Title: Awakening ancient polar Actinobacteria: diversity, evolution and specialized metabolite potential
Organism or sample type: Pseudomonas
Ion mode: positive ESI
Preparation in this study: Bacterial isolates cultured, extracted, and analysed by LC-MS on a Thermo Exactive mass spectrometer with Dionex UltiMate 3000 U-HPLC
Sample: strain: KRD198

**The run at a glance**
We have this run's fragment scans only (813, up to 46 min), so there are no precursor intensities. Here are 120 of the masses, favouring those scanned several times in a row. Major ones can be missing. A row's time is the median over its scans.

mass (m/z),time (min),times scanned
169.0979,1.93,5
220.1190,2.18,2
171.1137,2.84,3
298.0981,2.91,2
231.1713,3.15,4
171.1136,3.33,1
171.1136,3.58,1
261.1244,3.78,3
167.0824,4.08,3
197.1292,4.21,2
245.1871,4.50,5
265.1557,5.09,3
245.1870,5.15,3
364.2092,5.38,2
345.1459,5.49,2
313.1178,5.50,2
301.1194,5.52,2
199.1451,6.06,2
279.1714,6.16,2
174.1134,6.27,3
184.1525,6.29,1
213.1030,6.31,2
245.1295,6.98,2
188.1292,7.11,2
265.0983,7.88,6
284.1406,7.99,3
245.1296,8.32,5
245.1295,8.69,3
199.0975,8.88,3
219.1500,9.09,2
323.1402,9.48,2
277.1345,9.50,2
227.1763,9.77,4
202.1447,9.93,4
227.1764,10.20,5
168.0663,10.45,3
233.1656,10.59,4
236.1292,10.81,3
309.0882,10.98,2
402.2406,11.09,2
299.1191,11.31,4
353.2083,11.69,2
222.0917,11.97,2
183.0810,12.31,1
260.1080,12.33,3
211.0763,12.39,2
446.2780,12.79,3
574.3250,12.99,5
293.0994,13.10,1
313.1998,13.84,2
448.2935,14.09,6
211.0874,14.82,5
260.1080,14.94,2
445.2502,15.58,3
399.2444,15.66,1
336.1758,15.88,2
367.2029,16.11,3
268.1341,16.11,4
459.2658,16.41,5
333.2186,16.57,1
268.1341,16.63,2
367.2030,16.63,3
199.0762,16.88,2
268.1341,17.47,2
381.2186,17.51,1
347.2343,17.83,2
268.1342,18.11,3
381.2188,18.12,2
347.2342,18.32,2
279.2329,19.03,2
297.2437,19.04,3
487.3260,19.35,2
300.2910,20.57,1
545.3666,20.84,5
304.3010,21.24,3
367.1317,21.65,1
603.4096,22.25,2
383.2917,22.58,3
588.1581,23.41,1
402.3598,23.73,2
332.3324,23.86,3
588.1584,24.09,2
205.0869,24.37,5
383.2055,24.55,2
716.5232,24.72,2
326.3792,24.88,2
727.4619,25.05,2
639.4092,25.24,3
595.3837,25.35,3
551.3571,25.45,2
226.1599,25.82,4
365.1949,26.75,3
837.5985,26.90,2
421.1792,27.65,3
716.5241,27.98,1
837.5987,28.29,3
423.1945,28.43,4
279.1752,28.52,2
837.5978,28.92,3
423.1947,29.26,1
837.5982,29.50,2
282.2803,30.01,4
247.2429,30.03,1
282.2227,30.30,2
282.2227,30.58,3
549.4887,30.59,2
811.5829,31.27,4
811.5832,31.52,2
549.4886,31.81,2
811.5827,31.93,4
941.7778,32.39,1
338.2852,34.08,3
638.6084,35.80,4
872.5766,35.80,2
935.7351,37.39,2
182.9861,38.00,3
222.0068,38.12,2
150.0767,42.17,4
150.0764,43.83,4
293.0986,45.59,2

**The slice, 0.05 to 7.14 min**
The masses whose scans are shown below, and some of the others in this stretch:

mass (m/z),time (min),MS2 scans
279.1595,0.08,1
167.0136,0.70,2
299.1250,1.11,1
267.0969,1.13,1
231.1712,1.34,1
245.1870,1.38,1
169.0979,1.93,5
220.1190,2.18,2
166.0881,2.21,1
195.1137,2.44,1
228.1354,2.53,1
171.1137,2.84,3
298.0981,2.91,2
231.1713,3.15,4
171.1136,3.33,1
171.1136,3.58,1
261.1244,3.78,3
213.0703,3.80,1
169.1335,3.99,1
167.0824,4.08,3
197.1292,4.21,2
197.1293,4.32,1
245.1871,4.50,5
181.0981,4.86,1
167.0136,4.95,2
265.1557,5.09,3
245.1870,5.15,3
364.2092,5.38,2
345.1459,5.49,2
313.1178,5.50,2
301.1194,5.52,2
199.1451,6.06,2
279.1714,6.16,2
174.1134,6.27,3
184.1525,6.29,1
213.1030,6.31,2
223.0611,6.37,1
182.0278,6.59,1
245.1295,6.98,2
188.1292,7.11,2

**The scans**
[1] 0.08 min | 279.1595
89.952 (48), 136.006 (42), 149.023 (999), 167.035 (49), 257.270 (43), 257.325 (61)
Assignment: Ion C16H23O4+, likely [M+H]+ of C16H22O4; structure open. Likely class: Benzene and substituted derivatives.
Candidates for C16H22O4 [M+H]+, with the chance of each:
  Diisobutyl phthalate, CC(C)COC(=O)c1ccccc1C(=O)OCC(C)C: 21%
  Dibutyl phthalate, CCCCOC(=O)c1ccccc1C(=O)OCCCC: 6%
  Octyl hydrogen phthalate, CCCCCCCCOC(=O)c1ccccc1C(=O)O: 5%
  not listed: 68%
Assigned peaks:
  167.035 = C8H7O4+
  149.023 = C8H5O3+

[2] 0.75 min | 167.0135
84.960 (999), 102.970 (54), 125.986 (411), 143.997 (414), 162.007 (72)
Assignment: Reads as inorganic or metal-containing ion.

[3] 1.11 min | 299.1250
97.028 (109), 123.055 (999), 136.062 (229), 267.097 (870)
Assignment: Ion C13H19N2O6+, likely [M]+ of C13H19N2O6; structure open.
Candidates for C13H19N2O6 [M]+, with the chance of each:
  COC1OC(C[n+]2cccc(C(N)=O)c2)C(O)C(O)C1O (in silico): 16%
  COC1OC(CO)C(O)C(O)C1[n+]1cccc(C(N)=O)c1 (in silico): 4%
  not listed: 80%
Assigned peaks:
  136.062 = C4H10NO4+
  123.055 = C6H7N2O+
  97.028 = C5H5O2+

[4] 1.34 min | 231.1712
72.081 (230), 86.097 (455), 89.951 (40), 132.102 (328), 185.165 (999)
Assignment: Ion C11H23N2O3+, likely [M+H]+ of C11H22N2O3; structure open. Likely class: Carboxylic acids and derivatives.
Candidates for C11H22N2O3 [M+H]+, with the chance of each:
  2-(3-isobutylureido)-3-methylpentanoic acid, CCC(C)C(NC(=O)NCC(C)C)C(=O)O: 12%
  Valylleucine, CC(C)CC(NC(=O)C(N)C(C)C)C(=O)O: 10%
  ValylIsoleucine, CCC(C)C(NC(=O)C(N)C(C)C)C(=O)O: 4%
  not listed: 74%
Assigned peaks:
  185.165 = C10H21N2O+
  132.102 = C6H14NO2+
  86.097 = C5H12N+
  72.081 = C4H10N+

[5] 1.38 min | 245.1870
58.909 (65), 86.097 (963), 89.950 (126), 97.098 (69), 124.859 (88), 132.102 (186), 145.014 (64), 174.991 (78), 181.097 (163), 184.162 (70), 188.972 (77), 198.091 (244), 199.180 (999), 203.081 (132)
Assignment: Ion formula probably C12H25N2O3+. The call may need more than this one scan.
Candidates for C12H24N2O3 [M+H]+, with the chance of each:
  Leucylleucine, CC(C)CC(N)C(=O)NC(CC(C)C)C(=O)O: 21%
  H-Leu-Ile-OH, CCC(C)C(NC(=O)C(N)CC(C)C)C(=O)O: 3%
  not listed: 76%
Assigned peaks:
  199.180 = C11H23N2O+
  132.102 = C6H14NO2+
  86.097 = C5H12N+

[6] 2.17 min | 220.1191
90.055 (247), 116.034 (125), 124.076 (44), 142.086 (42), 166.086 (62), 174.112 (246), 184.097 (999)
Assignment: [M+H]+ of pantothenic acid (C9H17NO5); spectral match. CC(C)(CO)C(O)C(=O)NCCC(=O)O No standard was run, so an isomer is possible.
Assigned peaks:
  184.097 = C9H14NO3+
  174.112 = C8H16NO3+
  166.086 = C9H12NO2+
  116.034 = C4H6NO3+
  90.055 = C3H8NO2+

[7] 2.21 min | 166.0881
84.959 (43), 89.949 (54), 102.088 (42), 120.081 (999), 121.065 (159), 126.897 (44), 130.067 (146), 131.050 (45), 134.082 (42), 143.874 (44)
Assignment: Precursor loses 2 H2O to 130.067. Small ions: 121.065 C8H9O+, 120.081 C8H10N+. No confident formula. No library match.

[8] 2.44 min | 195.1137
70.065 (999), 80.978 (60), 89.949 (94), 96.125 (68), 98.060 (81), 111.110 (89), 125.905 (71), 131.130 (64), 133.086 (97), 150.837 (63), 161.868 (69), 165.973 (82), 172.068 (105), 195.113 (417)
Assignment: Ion C10H15N2O2+, likely [M+H]+ of C10H14N2O2; structure open.
Candidates for C10H14N2O2 [M+H]+, with the chance of each:
  O=C1C2CCCN2C(=O)C2CCCN12: 46%
  not listed: 54%
Assigned peaks:
  195.113 = precursor
  98.060 = C5H8NO+
  70.065 = C4H8N+

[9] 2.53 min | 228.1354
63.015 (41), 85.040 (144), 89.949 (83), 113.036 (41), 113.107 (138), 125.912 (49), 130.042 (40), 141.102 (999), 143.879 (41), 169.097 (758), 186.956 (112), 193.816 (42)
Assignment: Ion C10H18N3O3+, likely [M+H]+ of C10H17N3O3; structure open. Likely class: Carboxylic acids and derivatives.
Candidates for C10H17N3O3 [M+H]+, with the chance of each:
  CC(C)CC1NC(=O)C(CC(N)=O)NC1=O: 25%
  Cordycedipeptide A, CCC(C)C1NC(=O)C(CC(N)=O)NC1=O: 7%
  not listed: 68%
Assigned peaks:
  169.097 = C8H13N2O2+
  141.102 = C7H13N2O+
  113.107 = C6H13N2+
  85.040 = C3H5N2O+

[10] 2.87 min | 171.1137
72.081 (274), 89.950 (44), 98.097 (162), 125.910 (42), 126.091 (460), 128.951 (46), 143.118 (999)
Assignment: Ion C8H15N2O2+, likely [M+H]+ of C8H14N2O2; structure open.
Candidates for C8H14N2O2 [M+H]+, with the chance of each:
  2-methyl-5-propan-2-yl-2,5-dihydropyrazine-3,6-diol, CC1N=C(O)C(C(C)C)N=C1O: 43%
  3-ethyl-3,6-dimethylpiperazine-2,5-dione, CCC1(C)NC(=O)C(C)NC1=O: 5%
  not listed: 52%
Assigned peaks:
  143.118 = C7H15N2O+
  126.091 = C7H12NO+
  98.097 = C6H12N+
  72.081 = C4H10N+

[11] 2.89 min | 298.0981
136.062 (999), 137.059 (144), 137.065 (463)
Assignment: Likely 5'-methylthioadenosine, CSCC1OC(n2cnc3c(N)ncnc32)C(O)C1O (C11H15N5O3S, [M+H]+).
Candidates for C11H15N5O3S [M+H]+, with the chance of each:
  5'-methylthioadenosine, CSCC1OC(n2cnc3c(N)ncnc32)C(O)C1O: 90%
  not listed: 10%
Assigned peaks:
  137.059 = C8H9O2+
  136.062 = C5H6N5+ protonated adenine

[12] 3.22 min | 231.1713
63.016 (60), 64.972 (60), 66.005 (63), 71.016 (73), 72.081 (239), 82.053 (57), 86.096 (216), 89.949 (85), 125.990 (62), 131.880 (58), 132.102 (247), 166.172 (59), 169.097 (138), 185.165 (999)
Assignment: Ion C11H23N2O3+, likely [M+H]+ of C11H22N2O3; structure open.
Candidates for C11H22N2O3 [M+H]+, with the chance of each:
  Valylleucine, CC(C)CC(NC(=O)C(N)C(C)C)C(=O)O: 27%
  2-(2-aminopentanoylamino)-3-methylpentanoic acid, CCCC(N)C(=O)NC(C(=O)O)C(C)CC (in silico): 5%
  Leucylvaline, CC(C)CC(N)C(=O)NC(C(=O)O)C(C)C: 5%
  ValylIsoleucine, CCC(C)C(NC(=O)C(N)C(C)C)C(=O)O: 4%
  not listed: 59%
Assigned peaks:
  185.165 = C10H21N2O+
  169.097 = C8H13N2O2+
  132.102 = C6H14NO2+
  86.096 = C5H12N+
  72.081 = C4H10N+

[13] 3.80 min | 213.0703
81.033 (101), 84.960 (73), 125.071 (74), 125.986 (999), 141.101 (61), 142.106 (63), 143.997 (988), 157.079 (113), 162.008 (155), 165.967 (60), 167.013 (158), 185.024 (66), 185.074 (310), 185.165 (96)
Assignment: Precursor loses CO to 185.074. Small ions: 125.071 C6H9N2O+, 81.033 C5H5O+. No confident formula. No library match.

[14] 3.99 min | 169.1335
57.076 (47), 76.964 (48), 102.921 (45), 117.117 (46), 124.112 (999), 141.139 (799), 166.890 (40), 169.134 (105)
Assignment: Ion formula probably C9H17N2O+. A better scan would help confirm this.
Assigned peaks:
  169.134 = precursor
  141.139 = C8H17N2+
  124.112 = C8H14N+

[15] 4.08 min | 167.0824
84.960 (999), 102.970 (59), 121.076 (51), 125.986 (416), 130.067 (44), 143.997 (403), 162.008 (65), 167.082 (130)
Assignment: Ion formula probably C8H11N2O2+. The call may need more than this one scan. Some main peaks are unassigned, so the spectrum may be mixed.

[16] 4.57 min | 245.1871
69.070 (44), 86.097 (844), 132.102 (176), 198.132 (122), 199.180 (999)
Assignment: [M+H]+ of C12H24N2O3; a weak lead is Isoleucylisoleucine, CCC(C)C(N)C(=O)NC(C(=O)O)C(C)CC or something close to it.
Candidates for C12H24N2O3 [M+H]+, with the chance of each:
  H-Leu-Ile-OH, CCC(C)C(NC(=O)C(N)CC(C)C)C(=O)O: 7%
  Isoleucylisoleucine, CCC(C)C(N)C(=O)NC(C(=O)O)C(C)CC: 7%
  Leucylleucine, CC(C)CC(N)C(=O)NC(CC(C)C)C(=O)O: 5%
  H-Ile-Leu-OH, CCC(C)C(N)C(=O)NC(CC(C)C)C(=O)O: 4%
  not listed: 77%
Assigned peaks:
  199.180 = C11H23N2O+
  132.102 = C6H14NO2+
  86.097 = C5H12N+
  69.070 = C5H9+

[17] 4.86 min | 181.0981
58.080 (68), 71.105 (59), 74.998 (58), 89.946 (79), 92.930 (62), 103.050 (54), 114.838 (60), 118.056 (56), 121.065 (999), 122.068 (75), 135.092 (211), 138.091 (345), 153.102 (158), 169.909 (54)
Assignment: Ion formula probably C9H13N2O2+. The call may need more than this one scan.
Assigned peaks:
  153.102 = C8H13N2O+
  138.091 = C8H12NO+
  135.092 = C8H11N2+
  121.065 = C8H9O+
  103.050 = C3H7N2O2+

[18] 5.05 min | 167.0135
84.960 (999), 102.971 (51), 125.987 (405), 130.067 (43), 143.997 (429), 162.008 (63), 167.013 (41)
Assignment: Reads as inorganic or metal-containing ion.

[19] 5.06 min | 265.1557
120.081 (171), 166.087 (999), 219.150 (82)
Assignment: Ion C14H21N2O3+, likely [M+H]+ of C14H20N2O3; structure open. Likely class: Carboxylic acids and derivatives.
Assigned peaks:
  219.150 = C13H19N2O+
  166.087 = C9H12NO2+
  120.081 = C8H10N+

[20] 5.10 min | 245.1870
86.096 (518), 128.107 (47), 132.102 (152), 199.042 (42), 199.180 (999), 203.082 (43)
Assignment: Ion C12H25N2O3+, likely [M+H]+ of C12H24N2O3; structure open. Likely class: Carboxylic acids and derivatives.
Candidates for C12H24N2O3 [M+H]+, with the chance of each:
  H-Leu-Ile-OH, CCC(C)C(NC(=O)C(N)CC(C)C)C(=O)O: 7%
  Isoleucylisoleucine, CCC(C)C(N)C(=O)NC(C(=O)O)C(C)CC: 7%
  Leucylleucine, CC(C)CC(N)C(=O)NC(CC(C)C)C(=O)O: 5%
  H-Ile-Leu-OH, CCC(C)C(N)C(=O)NC(CC(C)C)C(=O)O: 4%
  not listed: 77%
Assigned peaks:
  199.180 = C11H23N2O+
  132.102 = C6H14NO2+
  128.107 = C7H14NO+
  86.096 = C5H12N+

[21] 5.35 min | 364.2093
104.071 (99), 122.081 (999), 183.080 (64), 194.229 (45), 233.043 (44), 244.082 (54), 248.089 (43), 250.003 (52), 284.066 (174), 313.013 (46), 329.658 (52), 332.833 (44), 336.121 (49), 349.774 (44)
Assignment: Small ions: 122.081 C4H12NO3+, 104.071 C4H10NO2+. No confident formula. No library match.

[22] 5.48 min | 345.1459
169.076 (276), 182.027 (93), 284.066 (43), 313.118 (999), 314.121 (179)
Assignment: Candidate ion formulas, none certain: C18H21N2O5+ 0.24. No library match.

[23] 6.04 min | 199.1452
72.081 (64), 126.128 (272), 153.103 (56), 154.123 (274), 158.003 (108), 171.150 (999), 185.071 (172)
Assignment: Ion C10H19N2O2+, likely [M+H]+ of C10H18N2O2; structure open.
Candidates for C10H18N2O2 [M+H]+, with the chance of each:
  3,6-Diisopropylpiperazine-2,5-dione, CC(C)C1NC(=O)C(C(C)C)NC1=O: 30%
  not listed: 70%
Assigned peaks:
  171.150 = C9H19N2O+
  154.123 = C9H16NO+
  153.103 = C8H13N2O+
  126.128 = C8H16N+
  72.081 = C4H10N+

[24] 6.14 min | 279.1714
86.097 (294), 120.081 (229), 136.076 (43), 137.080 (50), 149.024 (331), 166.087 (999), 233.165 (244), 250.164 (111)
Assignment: Ion C15H23N2O3+, likely [M+H]+ of C15H22N2O3; structure open. Likely class: Carboxylic acids and derivatives.
Assigned peaks:
  233.165 = C14H21N2O+
  166.087 = C9H12NO2+
  149.024 = C8H5O3+
  136.076 = C8H10NO+
  120.081 = C8H10N+
  86.097 = C5H12N+

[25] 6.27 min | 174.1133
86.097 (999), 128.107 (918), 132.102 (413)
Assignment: [M+H]+ of C8H15NO3; a weak lead is N-acetyl-l-leucine, CC(=O)NC(CC(C)C)C(=O)O or something close to it. Likely class: Carboxylic acids and derivatives.
Assigned peaks:
  132.102 = C6H14NO2+
  128.107 = C7H14NO+
  86.097 = C5H12N+

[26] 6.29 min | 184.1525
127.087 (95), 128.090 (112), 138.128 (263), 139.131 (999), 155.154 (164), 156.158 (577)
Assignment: Ion formula probably C10H19N2O+. The selected precursor is its M+1 isotope peak.

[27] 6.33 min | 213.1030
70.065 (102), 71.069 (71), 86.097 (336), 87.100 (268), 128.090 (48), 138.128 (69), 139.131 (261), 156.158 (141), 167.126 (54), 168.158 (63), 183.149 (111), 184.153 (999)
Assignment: Small ions: 138.128 C9H16N+. No confident formula. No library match.

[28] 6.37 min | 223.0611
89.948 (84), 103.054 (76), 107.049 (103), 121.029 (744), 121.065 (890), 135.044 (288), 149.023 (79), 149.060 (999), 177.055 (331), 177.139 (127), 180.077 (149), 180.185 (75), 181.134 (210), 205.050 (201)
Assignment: Ion C11H11O5+, likely [M+H]+ of C11H10O5; structure open.
Assigned peaks:
  205.050 = C11H9O4+
  177.055 = C10H9O3+
  149.060 = C9H9O2+
  149.023 = C8H5O3+
  135.044 = C8H7O2+
  121.065 = C8H9O+
  121.029 = C7H5O2+
  107.049 = C7H7O+
  103.054 = C8H7+

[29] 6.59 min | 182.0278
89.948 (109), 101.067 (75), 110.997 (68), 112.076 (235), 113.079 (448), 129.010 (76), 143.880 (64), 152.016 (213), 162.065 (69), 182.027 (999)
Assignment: Precursor loses CH2O to 152.016. No confident formula. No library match.

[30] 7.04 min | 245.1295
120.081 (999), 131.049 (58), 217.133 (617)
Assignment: [M+H]+ of C14H16N2O2: cyclo(L-Phe-D-Pro), O=C1NC(Cc2ccccc2)C(=O)N2CCCC12, or an isomer much like it. Likely class: Carboxylic acids and derivatives.
Assigned peaks:
  217.133 = C13H17N2O+
  131.049 = C9H7O+
  120.081 = C8H10N+

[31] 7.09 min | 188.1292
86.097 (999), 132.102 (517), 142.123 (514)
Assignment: Ion C9H18NO3+, likely [M+H]+ of C9H17NO3; structure open. Likely class: Carboxylic acids and derivatives.
Candidates for C9H17NO3 [M+H]+, with the chance of each:
  4-methyl-2-(propanoylamino)pentanoic acid, CCC(=O)NC(CC(C)C)C(=O)O: 21%
  not listed: 79%
Assigned peaks:
  142.123 = C8H16NO+
  132.102 = C6H14NO2+
  86.097 = C5H12N+

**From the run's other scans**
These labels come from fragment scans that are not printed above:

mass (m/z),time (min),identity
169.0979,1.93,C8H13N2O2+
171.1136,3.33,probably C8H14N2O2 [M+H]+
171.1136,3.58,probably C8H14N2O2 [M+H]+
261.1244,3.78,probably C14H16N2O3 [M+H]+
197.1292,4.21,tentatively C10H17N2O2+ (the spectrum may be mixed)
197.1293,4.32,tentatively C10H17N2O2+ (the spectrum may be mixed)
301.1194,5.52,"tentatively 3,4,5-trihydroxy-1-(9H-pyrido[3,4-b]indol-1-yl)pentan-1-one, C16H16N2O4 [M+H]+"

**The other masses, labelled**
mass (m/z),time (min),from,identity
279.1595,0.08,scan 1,probably C16H22O4 [M+H]+
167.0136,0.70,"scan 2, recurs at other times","probably an inorganic or metal-containing ion (perhaps background, or a peak's tail)"
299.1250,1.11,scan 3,probably C13H19N2O6 [M]+
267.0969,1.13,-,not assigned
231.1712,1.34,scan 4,probably C11H22N2O3 [M+H]+
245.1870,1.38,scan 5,tentatively C12H25N2O3+
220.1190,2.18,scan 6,"putatively pantothenic acid, C9H17NO5 [M+H]+"
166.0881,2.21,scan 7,not assigned
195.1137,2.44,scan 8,probably C10H14N2O2 [M+H]+
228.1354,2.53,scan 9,probably C10H17N3O3 [M+H]+
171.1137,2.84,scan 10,probably C8H14N2O2 [M+H]+
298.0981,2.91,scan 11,"likely 5'-methylthioadenosine, C11H15N5O3S [M+H]+"
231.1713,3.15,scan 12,probably C11H22N2O3 [M+H]+
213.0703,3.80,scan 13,not assigned
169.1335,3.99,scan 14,tentatively C9H17N2O+
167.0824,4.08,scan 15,tentatively C8H11N2O2+ (the spectrum may be mixed)
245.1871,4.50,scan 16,"tentatively Isoleucylisoleucine or an isomer, C12H24N2O3 [M+H]+"
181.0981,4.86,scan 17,tentatively C9H13N2O2+
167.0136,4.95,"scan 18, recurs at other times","probably an inorganic or metal-containing ion (perhaps background, or a peak's tail)"
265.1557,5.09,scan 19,probably C14H20N2O3 [M+H]+
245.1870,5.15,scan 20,probably C12H24N2O3 [M+H]+
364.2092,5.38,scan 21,not assigned
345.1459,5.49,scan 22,not assigned
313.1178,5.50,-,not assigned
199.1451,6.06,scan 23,probably C10H18N2O2 [M+H]+
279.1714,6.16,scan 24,probably C15H22N2O3 [M+H]+
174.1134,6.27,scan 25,"tentatively N-acetyl-l-leucine or an isomer, C8H15NO3 [M+H]+"
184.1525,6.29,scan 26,perhaps an isotope peak of C10H19N2O+
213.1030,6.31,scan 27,not assigned
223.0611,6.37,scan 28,probably C11H10O5 [M+H]+
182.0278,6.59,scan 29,not assigned
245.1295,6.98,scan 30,"cyclo(L-Phe-D-Pro) or an isomer, C14H16N2O2 [M+H]+"
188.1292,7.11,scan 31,probably C9H17NO3 [M+H]+